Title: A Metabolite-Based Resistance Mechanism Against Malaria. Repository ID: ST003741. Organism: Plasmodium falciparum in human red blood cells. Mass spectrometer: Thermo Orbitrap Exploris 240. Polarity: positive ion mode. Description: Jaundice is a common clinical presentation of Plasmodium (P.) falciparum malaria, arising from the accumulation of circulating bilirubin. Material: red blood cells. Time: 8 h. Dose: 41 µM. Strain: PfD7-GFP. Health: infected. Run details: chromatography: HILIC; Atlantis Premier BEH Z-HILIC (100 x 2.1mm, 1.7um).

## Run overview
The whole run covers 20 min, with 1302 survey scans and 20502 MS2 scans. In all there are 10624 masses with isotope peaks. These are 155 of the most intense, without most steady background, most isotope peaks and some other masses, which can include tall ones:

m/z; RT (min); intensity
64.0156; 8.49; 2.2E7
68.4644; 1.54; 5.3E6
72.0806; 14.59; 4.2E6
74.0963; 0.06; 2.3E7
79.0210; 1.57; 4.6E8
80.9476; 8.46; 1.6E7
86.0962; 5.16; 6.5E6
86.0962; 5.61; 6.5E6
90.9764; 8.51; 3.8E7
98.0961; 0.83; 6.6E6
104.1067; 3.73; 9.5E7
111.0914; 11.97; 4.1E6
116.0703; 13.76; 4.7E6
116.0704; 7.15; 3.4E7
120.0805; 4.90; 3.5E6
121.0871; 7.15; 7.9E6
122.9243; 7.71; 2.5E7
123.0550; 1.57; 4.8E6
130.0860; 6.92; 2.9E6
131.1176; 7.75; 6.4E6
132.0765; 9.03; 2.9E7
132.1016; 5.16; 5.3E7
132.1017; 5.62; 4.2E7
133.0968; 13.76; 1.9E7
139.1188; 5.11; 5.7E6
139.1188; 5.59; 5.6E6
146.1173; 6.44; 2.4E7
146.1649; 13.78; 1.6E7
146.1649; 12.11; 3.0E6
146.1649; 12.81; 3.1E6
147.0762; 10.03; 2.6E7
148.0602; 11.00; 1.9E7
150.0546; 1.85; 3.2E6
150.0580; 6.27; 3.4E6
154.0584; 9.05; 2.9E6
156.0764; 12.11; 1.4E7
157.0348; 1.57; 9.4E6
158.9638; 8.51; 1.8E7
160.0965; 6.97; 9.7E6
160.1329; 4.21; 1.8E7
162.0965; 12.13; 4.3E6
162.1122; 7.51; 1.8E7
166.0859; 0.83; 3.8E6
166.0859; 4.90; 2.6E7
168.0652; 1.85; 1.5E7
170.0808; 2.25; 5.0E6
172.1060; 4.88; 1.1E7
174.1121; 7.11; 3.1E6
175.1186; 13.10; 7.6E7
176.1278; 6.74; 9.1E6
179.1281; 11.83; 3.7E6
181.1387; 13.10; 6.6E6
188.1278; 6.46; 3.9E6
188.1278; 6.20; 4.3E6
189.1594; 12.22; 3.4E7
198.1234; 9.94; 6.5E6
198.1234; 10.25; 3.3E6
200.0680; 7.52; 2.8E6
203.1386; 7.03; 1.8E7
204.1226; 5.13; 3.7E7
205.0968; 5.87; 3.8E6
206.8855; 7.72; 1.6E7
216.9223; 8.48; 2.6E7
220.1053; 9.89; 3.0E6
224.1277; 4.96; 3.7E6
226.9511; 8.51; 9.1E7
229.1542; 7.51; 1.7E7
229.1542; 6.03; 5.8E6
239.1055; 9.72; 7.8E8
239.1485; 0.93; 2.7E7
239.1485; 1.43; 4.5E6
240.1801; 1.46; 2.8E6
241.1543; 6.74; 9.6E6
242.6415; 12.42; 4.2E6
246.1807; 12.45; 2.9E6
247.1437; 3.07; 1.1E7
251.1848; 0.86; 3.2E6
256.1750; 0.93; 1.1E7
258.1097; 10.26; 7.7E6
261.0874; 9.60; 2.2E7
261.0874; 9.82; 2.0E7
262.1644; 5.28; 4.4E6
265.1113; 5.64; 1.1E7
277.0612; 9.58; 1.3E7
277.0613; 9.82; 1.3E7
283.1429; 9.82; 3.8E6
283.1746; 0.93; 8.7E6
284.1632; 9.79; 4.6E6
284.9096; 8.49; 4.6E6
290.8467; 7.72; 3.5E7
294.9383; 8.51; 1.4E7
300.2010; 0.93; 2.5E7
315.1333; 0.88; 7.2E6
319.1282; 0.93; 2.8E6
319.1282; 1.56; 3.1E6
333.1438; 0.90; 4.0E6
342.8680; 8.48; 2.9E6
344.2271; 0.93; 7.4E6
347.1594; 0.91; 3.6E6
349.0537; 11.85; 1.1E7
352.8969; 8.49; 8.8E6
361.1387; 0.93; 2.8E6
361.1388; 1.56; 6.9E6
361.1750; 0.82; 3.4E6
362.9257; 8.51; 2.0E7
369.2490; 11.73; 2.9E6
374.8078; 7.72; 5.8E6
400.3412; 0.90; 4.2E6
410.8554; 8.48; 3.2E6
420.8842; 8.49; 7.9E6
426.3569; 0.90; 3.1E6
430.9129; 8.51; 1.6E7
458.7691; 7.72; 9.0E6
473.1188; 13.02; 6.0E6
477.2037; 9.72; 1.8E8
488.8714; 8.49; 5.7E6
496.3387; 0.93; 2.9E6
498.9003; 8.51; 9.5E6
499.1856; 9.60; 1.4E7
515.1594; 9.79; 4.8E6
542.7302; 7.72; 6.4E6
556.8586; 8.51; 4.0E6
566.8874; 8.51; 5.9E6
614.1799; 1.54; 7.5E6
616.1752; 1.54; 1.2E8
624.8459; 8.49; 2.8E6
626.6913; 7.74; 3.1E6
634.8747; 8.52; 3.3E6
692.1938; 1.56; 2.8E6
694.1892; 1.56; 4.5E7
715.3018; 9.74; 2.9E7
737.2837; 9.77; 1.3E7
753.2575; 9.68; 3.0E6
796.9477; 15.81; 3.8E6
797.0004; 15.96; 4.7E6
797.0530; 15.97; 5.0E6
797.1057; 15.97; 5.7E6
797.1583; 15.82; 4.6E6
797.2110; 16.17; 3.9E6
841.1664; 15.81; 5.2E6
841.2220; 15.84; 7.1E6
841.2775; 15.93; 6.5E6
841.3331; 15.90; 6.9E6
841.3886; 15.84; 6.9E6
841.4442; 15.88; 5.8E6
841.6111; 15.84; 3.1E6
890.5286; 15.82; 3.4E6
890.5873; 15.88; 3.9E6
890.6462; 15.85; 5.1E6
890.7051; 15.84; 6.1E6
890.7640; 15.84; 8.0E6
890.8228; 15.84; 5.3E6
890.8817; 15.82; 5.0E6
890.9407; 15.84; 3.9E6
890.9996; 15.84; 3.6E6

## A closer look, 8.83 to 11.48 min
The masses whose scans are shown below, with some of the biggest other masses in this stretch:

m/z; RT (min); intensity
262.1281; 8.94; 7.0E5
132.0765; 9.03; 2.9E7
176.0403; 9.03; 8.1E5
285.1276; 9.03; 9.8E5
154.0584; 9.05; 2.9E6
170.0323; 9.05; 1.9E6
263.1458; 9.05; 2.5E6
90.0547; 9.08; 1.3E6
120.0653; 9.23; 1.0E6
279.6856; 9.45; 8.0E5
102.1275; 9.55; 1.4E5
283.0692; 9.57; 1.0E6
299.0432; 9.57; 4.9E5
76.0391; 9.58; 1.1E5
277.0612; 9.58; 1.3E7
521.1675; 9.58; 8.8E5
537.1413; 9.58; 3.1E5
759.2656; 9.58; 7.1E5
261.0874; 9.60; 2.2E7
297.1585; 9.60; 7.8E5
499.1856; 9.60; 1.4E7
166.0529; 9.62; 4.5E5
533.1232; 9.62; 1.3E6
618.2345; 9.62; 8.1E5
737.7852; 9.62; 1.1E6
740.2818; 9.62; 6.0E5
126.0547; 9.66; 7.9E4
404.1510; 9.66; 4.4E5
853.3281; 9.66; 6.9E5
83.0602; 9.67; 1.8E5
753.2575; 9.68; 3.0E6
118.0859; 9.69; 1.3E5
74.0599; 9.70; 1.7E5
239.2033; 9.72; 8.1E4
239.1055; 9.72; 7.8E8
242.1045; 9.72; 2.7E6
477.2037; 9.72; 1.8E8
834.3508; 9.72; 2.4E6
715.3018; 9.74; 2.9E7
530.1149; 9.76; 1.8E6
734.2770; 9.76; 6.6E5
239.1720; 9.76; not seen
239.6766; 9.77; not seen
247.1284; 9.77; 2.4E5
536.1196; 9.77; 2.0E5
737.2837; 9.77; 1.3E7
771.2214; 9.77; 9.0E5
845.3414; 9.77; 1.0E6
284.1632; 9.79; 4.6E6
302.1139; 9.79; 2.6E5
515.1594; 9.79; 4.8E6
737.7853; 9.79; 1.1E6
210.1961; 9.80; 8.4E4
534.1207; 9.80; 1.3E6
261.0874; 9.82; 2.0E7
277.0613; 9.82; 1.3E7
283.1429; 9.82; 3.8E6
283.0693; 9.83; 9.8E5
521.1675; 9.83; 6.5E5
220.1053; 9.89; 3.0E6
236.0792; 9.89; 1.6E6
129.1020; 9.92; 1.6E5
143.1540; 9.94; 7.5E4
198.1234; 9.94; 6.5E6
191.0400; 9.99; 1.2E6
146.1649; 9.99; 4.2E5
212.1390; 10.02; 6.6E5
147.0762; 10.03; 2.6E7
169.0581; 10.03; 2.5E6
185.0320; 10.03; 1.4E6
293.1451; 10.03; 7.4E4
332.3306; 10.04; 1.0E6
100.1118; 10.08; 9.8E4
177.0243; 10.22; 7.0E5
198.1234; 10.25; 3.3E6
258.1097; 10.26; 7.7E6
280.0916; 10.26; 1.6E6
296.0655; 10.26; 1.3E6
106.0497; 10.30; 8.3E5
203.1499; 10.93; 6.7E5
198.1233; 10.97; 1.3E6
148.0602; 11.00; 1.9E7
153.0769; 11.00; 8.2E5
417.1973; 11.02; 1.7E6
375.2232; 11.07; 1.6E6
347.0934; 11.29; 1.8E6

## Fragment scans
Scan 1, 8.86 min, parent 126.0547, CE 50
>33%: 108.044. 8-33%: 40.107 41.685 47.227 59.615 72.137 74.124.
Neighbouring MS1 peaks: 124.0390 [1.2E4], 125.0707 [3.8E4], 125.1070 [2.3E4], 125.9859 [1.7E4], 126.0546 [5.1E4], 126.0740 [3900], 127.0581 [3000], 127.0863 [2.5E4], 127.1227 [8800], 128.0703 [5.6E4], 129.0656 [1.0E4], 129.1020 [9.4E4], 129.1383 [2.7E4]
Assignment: The ion is C6H8NO2+. This scan alone may not settle the call.

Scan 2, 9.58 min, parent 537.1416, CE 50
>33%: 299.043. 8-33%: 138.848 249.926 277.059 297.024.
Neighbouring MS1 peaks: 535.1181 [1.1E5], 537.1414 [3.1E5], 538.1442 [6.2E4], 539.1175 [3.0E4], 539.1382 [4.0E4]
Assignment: Best ion formula, uncertain: C16H35KN4NaO8S2+. Another ion of the same compound would help confirm this. Confidence 0.86.
Peak assignments: 299.043 C8H17KN2NaO4S+

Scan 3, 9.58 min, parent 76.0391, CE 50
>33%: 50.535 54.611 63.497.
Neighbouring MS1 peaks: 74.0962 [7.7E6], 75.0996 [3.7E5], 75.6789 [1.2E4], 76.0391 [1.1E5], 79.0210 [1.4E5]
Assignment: Best ion formula, uncertain: C2H6NO2+. This scan alone may not settle the call. Much of the strong signal is not assigned to this ion.

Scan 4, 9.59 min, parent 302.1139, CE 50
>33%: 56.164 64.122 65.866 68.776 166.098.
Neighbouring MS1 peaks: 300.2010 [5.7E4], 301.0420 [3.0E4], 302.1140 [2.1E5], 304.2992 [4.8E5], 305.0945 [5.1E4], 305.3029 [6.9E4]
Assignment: The ion is C10H21N3NaO4S+. Another ion of the same compound would help confirm this. Much of the strong signal is not assigned to this ion.

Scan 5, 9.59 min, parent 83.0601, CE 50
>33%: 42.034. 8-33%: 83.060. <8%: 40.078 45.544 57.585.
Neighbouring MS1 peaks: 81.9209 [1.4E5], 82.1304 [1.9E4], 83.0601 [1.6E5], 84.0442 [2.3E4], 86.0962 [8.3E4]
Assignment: The ion is C4H7N2+. This scan alone may not settle the call. Confidence 0.98.
Peak assignments: 83.060 C4H7N2+ (precursor) | 42.034 C2H4N+

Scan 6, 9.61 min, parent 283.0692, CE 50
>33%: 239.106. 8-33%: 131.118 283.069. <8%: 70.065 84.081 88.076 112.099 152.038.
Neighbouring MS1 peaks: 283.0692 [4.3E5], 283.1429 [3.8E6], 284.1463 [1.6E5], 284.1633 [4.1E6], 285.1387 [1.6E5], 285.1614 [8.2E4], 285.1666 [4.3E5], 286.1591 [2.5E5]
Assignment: Low-mass fragments fit 131.118 C6H15N2O+, 88.076 C4H10NO+. Formula: undetermined. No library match. The spectrum may be mixed.

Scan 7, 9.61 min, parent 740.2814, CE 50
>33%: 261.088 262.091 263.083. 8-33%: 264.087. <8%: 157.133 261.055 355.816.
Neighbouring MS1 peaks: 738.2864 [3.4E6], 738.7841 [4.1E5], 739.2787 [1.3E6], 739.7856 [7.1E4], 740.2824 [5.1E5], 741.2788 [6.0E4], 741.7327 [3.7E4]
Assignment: Low-mass fragments fit 157.133 C8H17N2O+. Tentative formulas, best first: C27H43N9NaO14+ 0.22. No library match.

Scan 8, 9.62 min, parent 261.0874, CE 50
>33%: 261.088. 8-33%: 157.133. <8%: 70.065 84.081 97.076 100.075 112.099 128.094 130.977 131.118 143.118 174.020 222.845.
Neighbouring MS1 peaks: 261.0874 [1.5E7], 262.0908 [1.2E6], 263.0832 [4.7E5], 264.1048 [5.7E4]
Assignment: C8H18N2O4S, seen as [M+Na]+; assigned to 4-(2-Hydroxyethyl)-1-piperazineethanesulfonic acid, O=S(=O)(O)CCN1CCN(CCO)CC1. Confidence 0.98. Class: Diazinanes.
Peak assignments: 261.088 C8H18N2NaO4S+ (precursor) | 174.020 C4H9NNaO3S+ | 157.133 C8H17N2O+ from *CCN1CCN(CCO)CC1 | 143.118 C7H15N2O+ from *CN1CCN(CCO)CC1 | 131.118 C6H15N2O+ from *N1CCN(CCO)CC1 | 130.977 C2H4NaO3S+ | 100.075 C5H10NO+ | 97.076 C5H9N2+ | 84.081 C5H10N+ | 70.065 C4H8N+
Structure candidates for C8H18N2O4S [M+Na]+, most likely first: 4-(2-Hydroxyethyl)-1-piperazineethanesulfonic acid, O=S(=O)(O)CCN1CCN(CCO)CC1 0.98 | other 0.02

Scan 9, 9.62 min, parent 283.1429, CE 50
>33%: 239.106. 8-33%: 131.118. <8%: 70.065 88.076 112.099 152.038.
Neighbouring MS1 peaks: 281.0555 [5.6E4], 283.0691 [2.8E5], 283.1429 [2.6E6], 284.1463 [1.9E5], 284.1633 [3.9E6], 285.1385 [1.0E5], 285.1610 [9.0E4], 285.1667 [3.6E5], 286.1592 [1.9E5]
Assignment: Low-mass fragments fit 131.118 C6H15N2O+, 88.076 C4H10NO+. Tentative formulas, best first: C17H19N2O2+ 0.50. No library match.

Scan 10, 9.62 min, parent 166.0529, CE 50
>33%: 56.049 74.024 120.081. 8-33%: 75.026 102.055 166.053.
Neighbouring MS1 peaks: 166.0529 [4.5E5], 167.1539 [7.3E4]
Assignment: Likely Methionine sulfoxide, C[S+]([O-])CCC(N)C(=O)O (C5H11NO3S, [M+H]+). Confidence 0.87. Class: Carboxylic acids and derivatives.
Peak assignments: 166.053 C5H12NO3S+ (precursor) | 102.055 C4H8NO2+ from *CCC(N)C(=O)O | 74.024 C2H4NO2+ | 56.049 C3H6N+
Structure candidates for C5H11NO3S [M+H]+, most likely first: Methionine sulfoxide, C[S+]([O-])CCC(N)C(=O)O 0.87 | other 0.13

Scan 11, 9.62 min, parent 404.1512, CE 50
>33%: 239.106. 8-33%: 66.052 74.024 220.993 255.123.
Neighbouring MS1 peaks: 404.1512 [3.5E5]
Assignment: Low-mass fragments fit 74.024 C2H4NO2+. Tentative formulas, best first: C21H26NO5S+ 0.35. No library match.

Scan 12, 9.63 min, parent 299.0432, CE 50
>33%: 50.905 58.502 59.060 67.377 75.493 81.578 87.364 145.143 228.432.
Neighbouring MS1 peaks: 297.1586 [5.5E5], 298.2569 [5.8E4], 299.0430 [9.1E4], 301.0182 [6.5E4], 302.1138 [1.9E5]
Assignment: Appears at about the same time as scan 2, whose fragments include this mass, so it may be a piece broken off in the ion source. From this scan alone: The ion is C8H17KN2NaO4S+. Another ion of the same compound would help confirm this. Much of the strong signal is not assigned to this ion.

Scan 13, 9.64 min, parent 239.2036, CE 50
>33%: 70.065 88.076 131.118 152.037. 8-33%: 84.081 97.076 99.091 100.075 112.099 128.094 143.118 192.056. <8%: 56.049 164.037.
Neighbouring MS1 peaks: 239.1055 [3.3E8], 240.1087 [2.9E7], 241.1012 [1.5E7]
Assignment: Formula: undetermined. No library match. The spectrum may be mixed.

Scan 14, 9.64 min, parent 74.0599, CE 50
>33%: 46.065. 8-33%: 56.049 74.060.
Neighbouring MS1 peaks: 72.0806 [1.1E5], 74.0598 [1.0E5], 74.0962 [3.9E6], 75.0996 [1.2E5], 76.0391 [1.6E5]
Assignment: [M+H]+ of C3H7NO; best candidate, uncertain: Dimethylformamide, CN(C)C=O. Confidence 0.53. The spectrum may be mixed.
Peak assignments: 74.060 C3H8NO+ (precursor) | 56.049 C3H6N+ | 46.065 C2H8N+
Structure candidates for C3H7NO [M+H]+, most likely first: Dimethylformamide, CN(C)C=O 0.53 | N-Methylacetamide, CNC(C)=O 0.13 | Aminoacetone, CC(=O)CN 0.04 | Propanamide, CCC(N)=O 0.03 | other 0.27

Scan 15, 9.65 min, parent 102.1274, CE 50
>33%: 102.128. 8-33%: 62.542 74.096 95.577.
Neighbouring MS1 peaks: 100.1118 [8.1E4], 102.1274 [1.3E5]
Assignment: The ion is C6H16N+. This scan alone may not settle the call.

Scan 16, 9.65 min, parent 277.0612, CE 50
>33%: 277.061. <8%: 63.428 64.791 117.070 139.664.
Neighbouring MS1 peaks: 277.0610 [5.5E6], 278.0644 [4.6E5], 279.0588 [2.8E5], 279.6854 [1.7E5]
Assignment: Elutes with scan 8, and the two masses fit one molecule, C8H18N2O4S, as [M+Na]+ there and [M+K]+ here. The ion is then C8H18KN2O4S+.

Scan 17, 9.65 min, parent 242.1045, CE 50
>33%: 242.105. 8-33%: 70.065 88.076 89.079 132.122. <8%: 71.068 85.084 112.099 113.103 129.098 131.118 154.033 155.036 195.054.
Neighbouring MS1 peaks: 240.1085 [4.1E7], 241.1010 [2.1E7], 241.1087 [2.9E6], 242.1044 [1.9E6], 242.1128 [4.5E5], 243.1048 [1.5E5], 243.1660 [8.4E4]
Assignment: Low-mass fragments fit 88.076 C4H10NO+, 70.065 C4H8N+. Formula: undetermined. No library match.

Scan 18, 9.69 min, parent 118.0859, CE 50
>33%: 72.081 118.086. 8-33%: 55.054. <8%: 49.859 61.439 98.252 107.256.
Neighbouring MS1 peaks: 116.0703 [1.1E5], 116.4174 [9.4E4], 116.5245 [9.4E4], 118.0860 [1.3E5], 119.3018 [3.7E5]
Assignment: The ion is C5H12NO2+. Confidence 1.00. Class: Carboxylic acids and derivatives.
Peak assignments: 118.086 C5H12NO2+ (precursor) | 72.081 C4H10N+ | 55.054 C4H7+

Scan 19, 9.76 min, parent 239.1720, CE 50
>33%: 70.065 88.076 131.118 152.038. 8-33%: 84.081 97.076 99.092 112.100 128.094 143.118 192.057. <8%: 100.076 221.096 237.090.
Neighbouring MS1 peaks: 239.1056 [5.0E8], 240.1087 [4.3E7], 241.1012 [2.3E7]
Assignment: Low-mass fragments fit 143.118 C7H15N2O+, 131.118 C6H15N2O+, 100.076 C5H10NO+, 99.092 C5H11N2+, 88.076 C4H10NO+, 84.081 C5H10N+, 70.065 C4H8N+. Formula: undetermined. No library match.

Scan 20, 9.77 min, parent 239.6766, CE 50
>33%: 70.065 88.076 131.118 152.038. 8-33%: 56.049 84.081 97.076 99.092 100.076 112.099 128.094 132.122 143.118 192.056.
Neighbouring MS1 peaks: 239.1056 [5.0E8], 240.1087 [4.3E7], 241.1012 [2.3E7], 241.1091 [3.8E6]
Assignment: Formula: undetermined. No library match.

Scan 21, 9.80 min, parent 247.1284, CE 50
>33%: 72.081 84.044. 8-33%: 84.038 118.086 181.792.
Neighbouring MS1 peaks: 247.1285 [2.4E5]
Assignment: Likely formula C10H18N2O5 ([M+H]+, ion C10H19N2O5+). Confidence 0.91.
Peak assignments: 118.086 C5H12NO2+ | 84.044 C4H6NO+ | 72.081 C4H10N+

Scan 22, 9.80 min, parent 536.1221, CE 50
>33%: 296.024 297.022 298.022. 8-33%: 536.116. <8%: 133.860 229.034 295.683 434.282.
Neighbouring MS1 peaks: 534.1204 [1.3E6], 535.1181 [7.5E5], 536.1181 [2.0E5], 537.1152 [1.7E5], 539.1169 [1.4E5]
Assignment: Tentative formulas, best first: C24H26NO11S+ 0.17. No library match.

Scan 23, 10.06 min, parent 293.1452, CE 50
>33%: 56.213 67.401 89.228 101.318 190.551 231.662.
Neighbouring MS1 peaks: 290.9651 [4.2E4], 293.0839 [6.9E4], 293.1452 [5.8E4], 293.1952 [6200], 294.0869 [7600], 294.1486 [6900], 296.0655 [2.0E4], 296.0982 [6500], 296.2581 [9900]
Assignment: Best ion formula, uncertain: C10H21N4O6+. Another ion of the same compound would help confirm this. Much of the strong signal is not assigned to this ion. The spectrum may be mixed.

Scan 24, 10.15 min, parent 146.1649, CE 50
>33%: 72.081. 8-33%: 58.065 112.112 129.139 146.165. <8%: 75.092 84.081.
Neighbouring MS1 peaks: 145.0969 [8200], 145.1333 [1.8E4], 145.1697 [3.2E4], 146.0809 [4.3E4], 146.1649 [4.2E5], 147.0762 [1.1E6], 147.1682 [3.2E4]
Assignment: [M+H]+ of spermidine (C7H19N3); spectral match. NCCCCNCCCN.
Peak assignments: 146.165 C7H20N3+ (precursor) | 129.139 C7H17N2+ | 75.092 C3H11N2+ | 72.081 C4H10N+ from *CCCCN | 58.065 C3H8N+

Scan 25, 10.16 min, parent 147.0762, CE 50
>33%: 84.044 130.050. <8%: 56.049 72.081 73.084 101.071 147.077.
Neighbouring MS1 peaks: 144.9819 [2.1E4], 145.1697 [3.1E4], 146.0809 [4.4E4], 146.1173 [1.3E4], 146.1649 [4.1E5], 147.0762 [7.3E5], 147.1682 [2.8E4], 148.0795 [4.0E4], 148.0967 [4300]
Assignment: C5H10N2O3, seen as [M+H]+; assigned to Glutamine, NC(=O)CCC(N)C(=O)O. Confidence 0.91.
Peak assignments: 147.077 C5H11N2O3+ (precursor) | 130.050 C5H8NO3+ | 84.044 C4H6NO+
Structure candidates for C5H10N2O3 [M+H]+, most likely first: Glutamine, NC(=O)CCC(N)C(=O)O 0.91 | other 0.09

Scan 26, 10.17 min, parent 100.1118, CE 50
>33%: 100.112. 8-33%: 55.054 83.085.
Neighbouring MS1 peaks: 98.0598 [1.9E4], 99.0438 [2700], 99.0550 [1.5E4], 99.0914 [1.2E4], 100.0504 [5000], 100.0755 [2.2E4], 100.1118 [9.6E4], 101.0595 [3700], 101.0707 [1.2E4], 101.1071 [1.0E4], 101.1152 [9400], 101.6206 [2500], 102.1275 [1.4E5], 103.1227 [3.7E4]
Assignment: The ion is C6H14N+. Confidence 1.00.
Peak assignments: 100.112 C6H14N+ (precursor) | 83.085 C6H11+ | 55.054 C4H7+

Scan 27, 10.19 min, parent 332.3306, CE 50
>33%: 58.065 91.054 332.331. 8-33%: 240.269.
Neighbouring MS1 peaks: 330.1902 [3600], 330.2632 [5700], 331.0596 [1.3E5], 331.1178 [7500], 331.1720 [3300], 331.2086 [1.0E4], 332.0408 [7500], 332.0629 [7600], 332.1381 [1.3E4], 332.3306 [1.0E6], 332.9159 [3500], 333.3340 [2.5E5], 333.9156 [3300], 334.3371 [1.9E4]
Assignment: [M]+ of C23H42N: Benzyl-dimethyl-tetradecylammonium, CCCCCCCCCCCCCC[N+](C)(C)Cc1ccccc1, or an isomer much like it. Confidence 0.97.
Peak assignments: 332.331 C23H42N+ (precursor) | 240.269 C16H34N+ | 91.054 C7H7+ | 58.065 C3H8N+

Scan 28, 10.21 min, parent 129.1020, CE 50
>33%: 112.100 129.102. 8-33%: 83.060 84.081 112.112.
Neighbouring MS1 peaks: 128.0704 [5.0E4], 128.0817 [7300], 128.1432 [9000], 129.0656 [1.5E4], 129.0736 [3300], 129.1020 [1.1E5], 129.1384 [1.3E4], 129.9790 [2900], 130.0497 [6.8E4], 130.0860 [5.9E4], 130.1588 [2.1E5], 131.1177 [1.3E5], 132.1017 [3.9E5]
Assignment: The ion is C6H13N2O+. Confidence 1.00.
Peak assignments: 129.102 C6H13N2O+ (precursor) | 84.081 C5H10N+ | 83.060 C4H7N2+
Structure candidates for C6H12N2O [M+H]+, most likely first: 1-oxido-4-aza-1-azoniabicyclo[2.2.2]octane, [O-][N+]12CCN(CC1)CC2 0.22 | 6-hydroxy-1,6-diazabicyclo[3.2.1]octane, ON1CN2CCCC1C2 0.04 | other 0.74

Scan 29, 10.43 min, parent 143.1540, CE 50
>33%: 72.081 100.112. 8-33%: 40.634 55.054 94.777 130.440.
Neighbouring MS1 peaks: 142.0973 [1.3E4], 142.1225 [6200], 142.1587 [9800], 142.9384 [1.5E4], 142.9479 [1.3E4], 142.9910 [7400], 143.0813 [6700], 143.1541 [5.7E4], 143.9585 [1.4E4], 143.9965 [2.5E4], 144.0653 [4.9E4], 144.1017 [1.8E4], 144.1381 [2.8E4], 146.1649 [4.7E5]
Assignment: The ion is C8H19N2+. Confidence 1.00.
Peak assignments: 100.112 C6H14N+ | 72.081 C4H10N+ | 55.054 C4H7+

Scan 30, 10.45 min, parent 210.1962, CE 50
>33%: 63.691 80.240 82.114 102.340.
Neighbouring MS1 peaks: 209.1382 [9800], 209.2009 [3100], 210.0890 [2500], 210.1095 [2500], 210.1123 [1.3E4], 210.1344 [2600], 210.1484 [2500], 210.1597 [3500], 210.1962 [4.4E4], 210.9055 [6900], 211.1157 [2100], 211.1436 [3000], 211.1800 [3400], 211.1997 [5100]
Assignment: Best ion formula, uncertain: C12H24N3+. This scan alone may not settle the call. Much of the strong signal is not assigned to this ion.

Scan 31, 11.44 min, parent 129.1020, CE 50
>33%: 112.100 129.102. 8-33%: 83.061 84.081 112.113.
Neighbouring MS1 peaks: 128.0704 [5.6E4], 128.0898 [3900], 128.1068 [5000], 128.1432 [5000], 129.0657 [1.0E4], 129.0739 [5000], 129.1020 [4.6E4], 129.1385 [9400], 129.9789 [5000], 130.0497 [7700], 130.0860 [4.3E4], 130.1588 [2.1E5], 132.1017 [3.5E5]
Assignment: The ion is C6H13N2O+. Confidence 1.00.
Peak assignments: 129.102 C6H13N2O+ (precursor) | 84.081 C5H10N+ | 83.061 C4H7N2+
Structure candidates for C6H12N2O [M+H]+, most likely first: 1-oxido-4-aza-1-azoniabicyclo[2.2.2]octane, [O-][N+]12CCN(CC1)CC2 0.22 | 6-hydroxy-1,6-diazabicyclo[3.2.1]octane, ON1CN2CCCC1C2 0.04 | other 0.74

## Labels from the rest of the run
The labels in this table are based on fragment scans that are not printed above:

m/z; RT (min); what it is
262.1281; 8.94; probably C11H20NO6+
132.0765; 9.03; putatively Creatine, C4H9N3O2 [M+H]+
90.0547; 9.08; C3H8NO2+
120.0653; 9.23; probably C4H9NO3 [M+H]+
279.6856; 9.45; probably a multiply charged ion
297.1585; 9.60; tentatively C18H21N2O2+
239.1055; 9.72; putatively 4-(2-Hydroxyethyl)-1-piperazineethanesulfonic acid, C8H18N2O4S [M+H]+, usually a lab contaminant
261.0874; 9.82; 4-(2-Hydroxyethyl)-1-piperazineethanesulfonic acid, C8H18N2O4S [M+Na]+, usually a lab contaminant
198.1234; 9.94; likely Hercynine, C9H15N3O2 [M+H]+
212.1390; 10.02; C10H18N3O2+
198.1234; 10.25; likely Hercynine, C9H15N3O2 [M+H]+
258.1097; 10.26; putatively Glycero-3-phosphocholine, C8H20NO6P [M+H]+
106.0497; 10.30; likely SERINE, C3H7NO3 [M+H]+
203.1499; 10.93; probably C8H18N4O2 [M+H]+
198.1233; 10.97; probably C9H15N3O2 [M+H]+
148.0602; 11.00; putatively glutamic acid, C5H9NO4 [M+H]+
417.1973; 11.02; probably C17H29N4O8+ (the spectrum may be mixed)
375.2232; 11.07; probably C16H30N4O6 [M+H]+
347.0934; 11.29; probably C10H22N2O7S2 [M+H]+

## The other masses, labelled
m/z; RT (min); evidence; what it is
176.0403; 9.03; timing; probably [M+2Na-H]+ of the molecule that gives 132.0765 (putatively Creatine)
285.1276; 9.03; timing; probably [2M+Na]+ of the molecule that gives 132.0765 (putatively Creatine)
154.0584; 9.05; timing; probably [M+Na]+ of the molecule that gives 132.0765 (putatively Creatine)
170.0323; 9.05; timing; probably [M+K]+ of the molecule that gives 132.0765 (putatively Creatine)
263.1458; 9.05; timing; probably [2M+H]+ of the molecule that gives 132.0765 (putatively Creatine)
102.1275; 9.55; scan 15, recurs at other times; probably C6H16N+ (perhaps background, or a peak's tail)
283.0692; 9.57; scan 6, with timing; probably [M+2Na-H]+ of the molecule that gives 261.0874 (C8H18N2O4S), usually a lab contaminant
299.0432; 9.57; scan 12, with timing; C8H17KN2NaO4S+, probably an in-source fragment of the molecule that gives 537.1413 (tentatively C16H35KN4NaO8S2+)
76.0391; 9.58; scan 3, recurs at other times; tentatively C2H6NO2+ (the spectrum may be mixed) (perhaps background, or a peak's tail)
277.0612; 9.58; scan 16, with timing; probably [M+K]+ of the molecule that gives 261.0874 (C8H18N2O4S), usually a lab contaminant
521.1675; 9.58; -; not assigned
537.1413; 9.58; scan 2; tentatively C16H35KN4NaO8S2+
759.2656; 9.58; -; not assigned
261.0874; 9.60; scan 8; 4-(2-Hydroxyethyl)-1-piperazineethanesulfonic acid, C8H18N2O4S [M+Na]+, usually a lab contaminant
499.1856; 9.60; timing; probably [2M+Na]+ of the molecule that gives 261.0874 (C8H18N2O4S), usually a lab contaminant
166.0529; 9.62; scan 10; likely Methionine sulfoxide, C5H11NO3S [M+H]+
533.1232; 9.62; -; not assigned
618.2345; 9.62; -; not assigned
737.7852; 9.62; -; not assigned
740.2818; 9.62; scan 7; not assigned
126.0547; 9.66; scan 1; probably C6H8NO2+
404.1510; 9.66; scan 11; not assigned
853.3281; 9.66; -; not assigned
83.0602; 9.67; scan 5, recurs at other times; probably C4H7N2+ (perhaps background, or a peak's tail)
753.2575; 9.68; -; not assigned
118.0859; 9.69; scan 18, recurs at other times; C5H12NO2+ (perhaps background, or a peak's tail)
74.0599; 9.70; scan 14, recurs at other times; tentatively Dimethylformamide, C3H7NO [M+H]+ (the spectrum may be mixed), usually a lab contaminant (perhaps background, or a peak's tail)
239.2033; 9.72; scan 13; not assigned
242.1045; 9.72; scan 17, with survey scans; probably an isotope peak of 239.1055
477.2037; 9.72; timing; probably [2M+H]+ of the molecule that gives 239.1055 (C8H18N2O4S), usually a lab contaminant
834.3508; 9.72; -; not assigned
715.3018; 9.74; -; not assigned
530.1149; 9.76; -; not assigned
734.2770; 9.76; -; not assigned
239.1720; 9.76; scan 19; not assigned
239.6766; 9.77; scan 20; not assigned
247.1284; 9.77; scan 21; probably C10H18N2O5 [M+H]+
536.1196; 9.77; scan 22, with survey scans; probably an isotope peak of 534.1207
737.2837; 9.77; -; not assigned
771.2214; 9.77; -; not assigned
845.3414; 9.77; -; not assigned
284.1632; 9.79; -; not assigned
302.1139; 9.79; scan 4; probably C10H21N3NaO4S+ (the spectrum may be mixed)
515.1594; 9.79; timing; probably [2M+K]+ of the molecule that gives 261.0874 (C8H18N2O4S), usually a lab contaminant
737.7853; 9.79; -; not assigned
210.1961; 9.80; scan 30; tentatively C12H24N3+ (the spectrum may be mixed)
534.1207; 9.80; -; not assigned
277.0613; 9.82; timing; probably [M+K]+ of the molecule that gives 261.0874 (C8H18N2O4S), usually a lab contaminant
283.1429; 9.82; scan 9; not assigned
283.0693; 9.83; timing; probably [M+2Na-H]+ of the molecule that gives 261.0874 (C8H18N2O4S), usually a lab contaminant
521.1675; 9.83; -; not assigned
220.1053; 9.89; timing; probably [M+Na]+ of the molecule that gives 198.1234 (likely Hercynine)
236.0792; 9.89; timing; probably [M+K]+ of the molecule that gives 198.1234 (likely Hercynine)
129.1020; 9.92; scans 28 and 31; C6H13N2O+
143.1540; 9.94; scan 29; C8H19N2+
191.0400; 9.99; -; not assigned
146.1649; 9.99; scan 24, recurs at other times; putatively spermidine, C7H19N3 [M+H]+ (perhaps background, or a peak's tail)
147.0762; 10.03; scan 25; Glutamine, C5H10N2O3 [M+H]+
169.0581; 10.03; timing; probably [M+Na]+ of the molecule that gives 147.0762 (Glutamine)
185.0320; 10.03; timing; probably [M+K]+ of the molecule that gives 147.0762 (Glutamine)
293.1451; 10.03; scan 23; tentatively C10H21N4O6+ (the spectrum may be mixed)
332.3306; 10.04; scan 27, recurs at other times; Benzyl-dimethyl-tetradecylammonium or an isomer, C23H42N [M]+, usually a lab contaminant (perhaps background, or a peak's tail)
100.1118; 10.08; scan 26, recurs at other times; C6H14N+ (perhaps background, or a peak's tail)
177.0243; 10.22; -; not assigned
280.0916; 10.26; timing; probably [M+Na]+ of the molecule that gives 258.1097 (putatively Glycero-3-phosphocholine)
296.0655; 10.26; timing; probably [M+K]+ of the molecule that gives 258.1097 (putatively Glycero-3-phosphocholine)
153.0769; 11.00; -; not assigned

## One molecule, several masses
- At 9.03 min, 6 masses probably come from one molecule, putatively Creatine (C4H9N3O2): 132.0765 [M+H]+, 154.0584 [M+Na]+, 170.0323 [M+K]+, 176.0403 [M+2Na-H]+, 263.1458 [2M+H]+ and 285.1276 [2M+Na]+.
- At 9.60 min, 4 masses probably come from one molecule, 4-(2-Hydroxyethyl)-1-piperazineethanesulfonic acid (C8H18N2O4S), usually a lab contaminant: 261.0874 [M+Na]+, 277.0612 [M+K]+, 283.0692 [M+2Na-H]+ and 499.1856 [2M+Na]+.
- At 9.72 min, 2 masses probably come from one molecule, putatively 4-(2-Hydroxyethyl)-1-piperazineethanesulfonic acid (C8H18N2O4S), usually a lab contaminant: 239.1055 [M+H]+ and 477.2037 [2M+H]+.
- At 9.82 min, 4 masses probably come from one molecule, 4-(2-Hydroxyethyl)-1-piperazineethanesulfonic acid (C8H18N2O4S), usually a lab contaminant: 261.0874 [M+Na]+, 277.0613 [M+K]+, 283.0693 [M+2Na-H]+ and 515.1594 [2M+K]+.
- At 9.94 min, 3 masses probably come from one molecule, likely Hercynine (C9H15N3O2): 198.1234 [M+H]+, 220.1053 [M+Na]+ and 236.0792 [M+K]+.
- At 10.03 min, 3 masses probably come from one molecule, Glutamine (C5H10N2O3): 147.0762 [M+H]+, 169.0581 [M+Na]+ and 185.0320 [M+K]+.
- At 10.26 min, 3 masses probably come from one molecule, putatively Glycero-3-phosphocholine (C8H20NO6P): 258.1097 [M+H]+, 280.0916 [M+Na]+ and 296.0655 [M+K]+.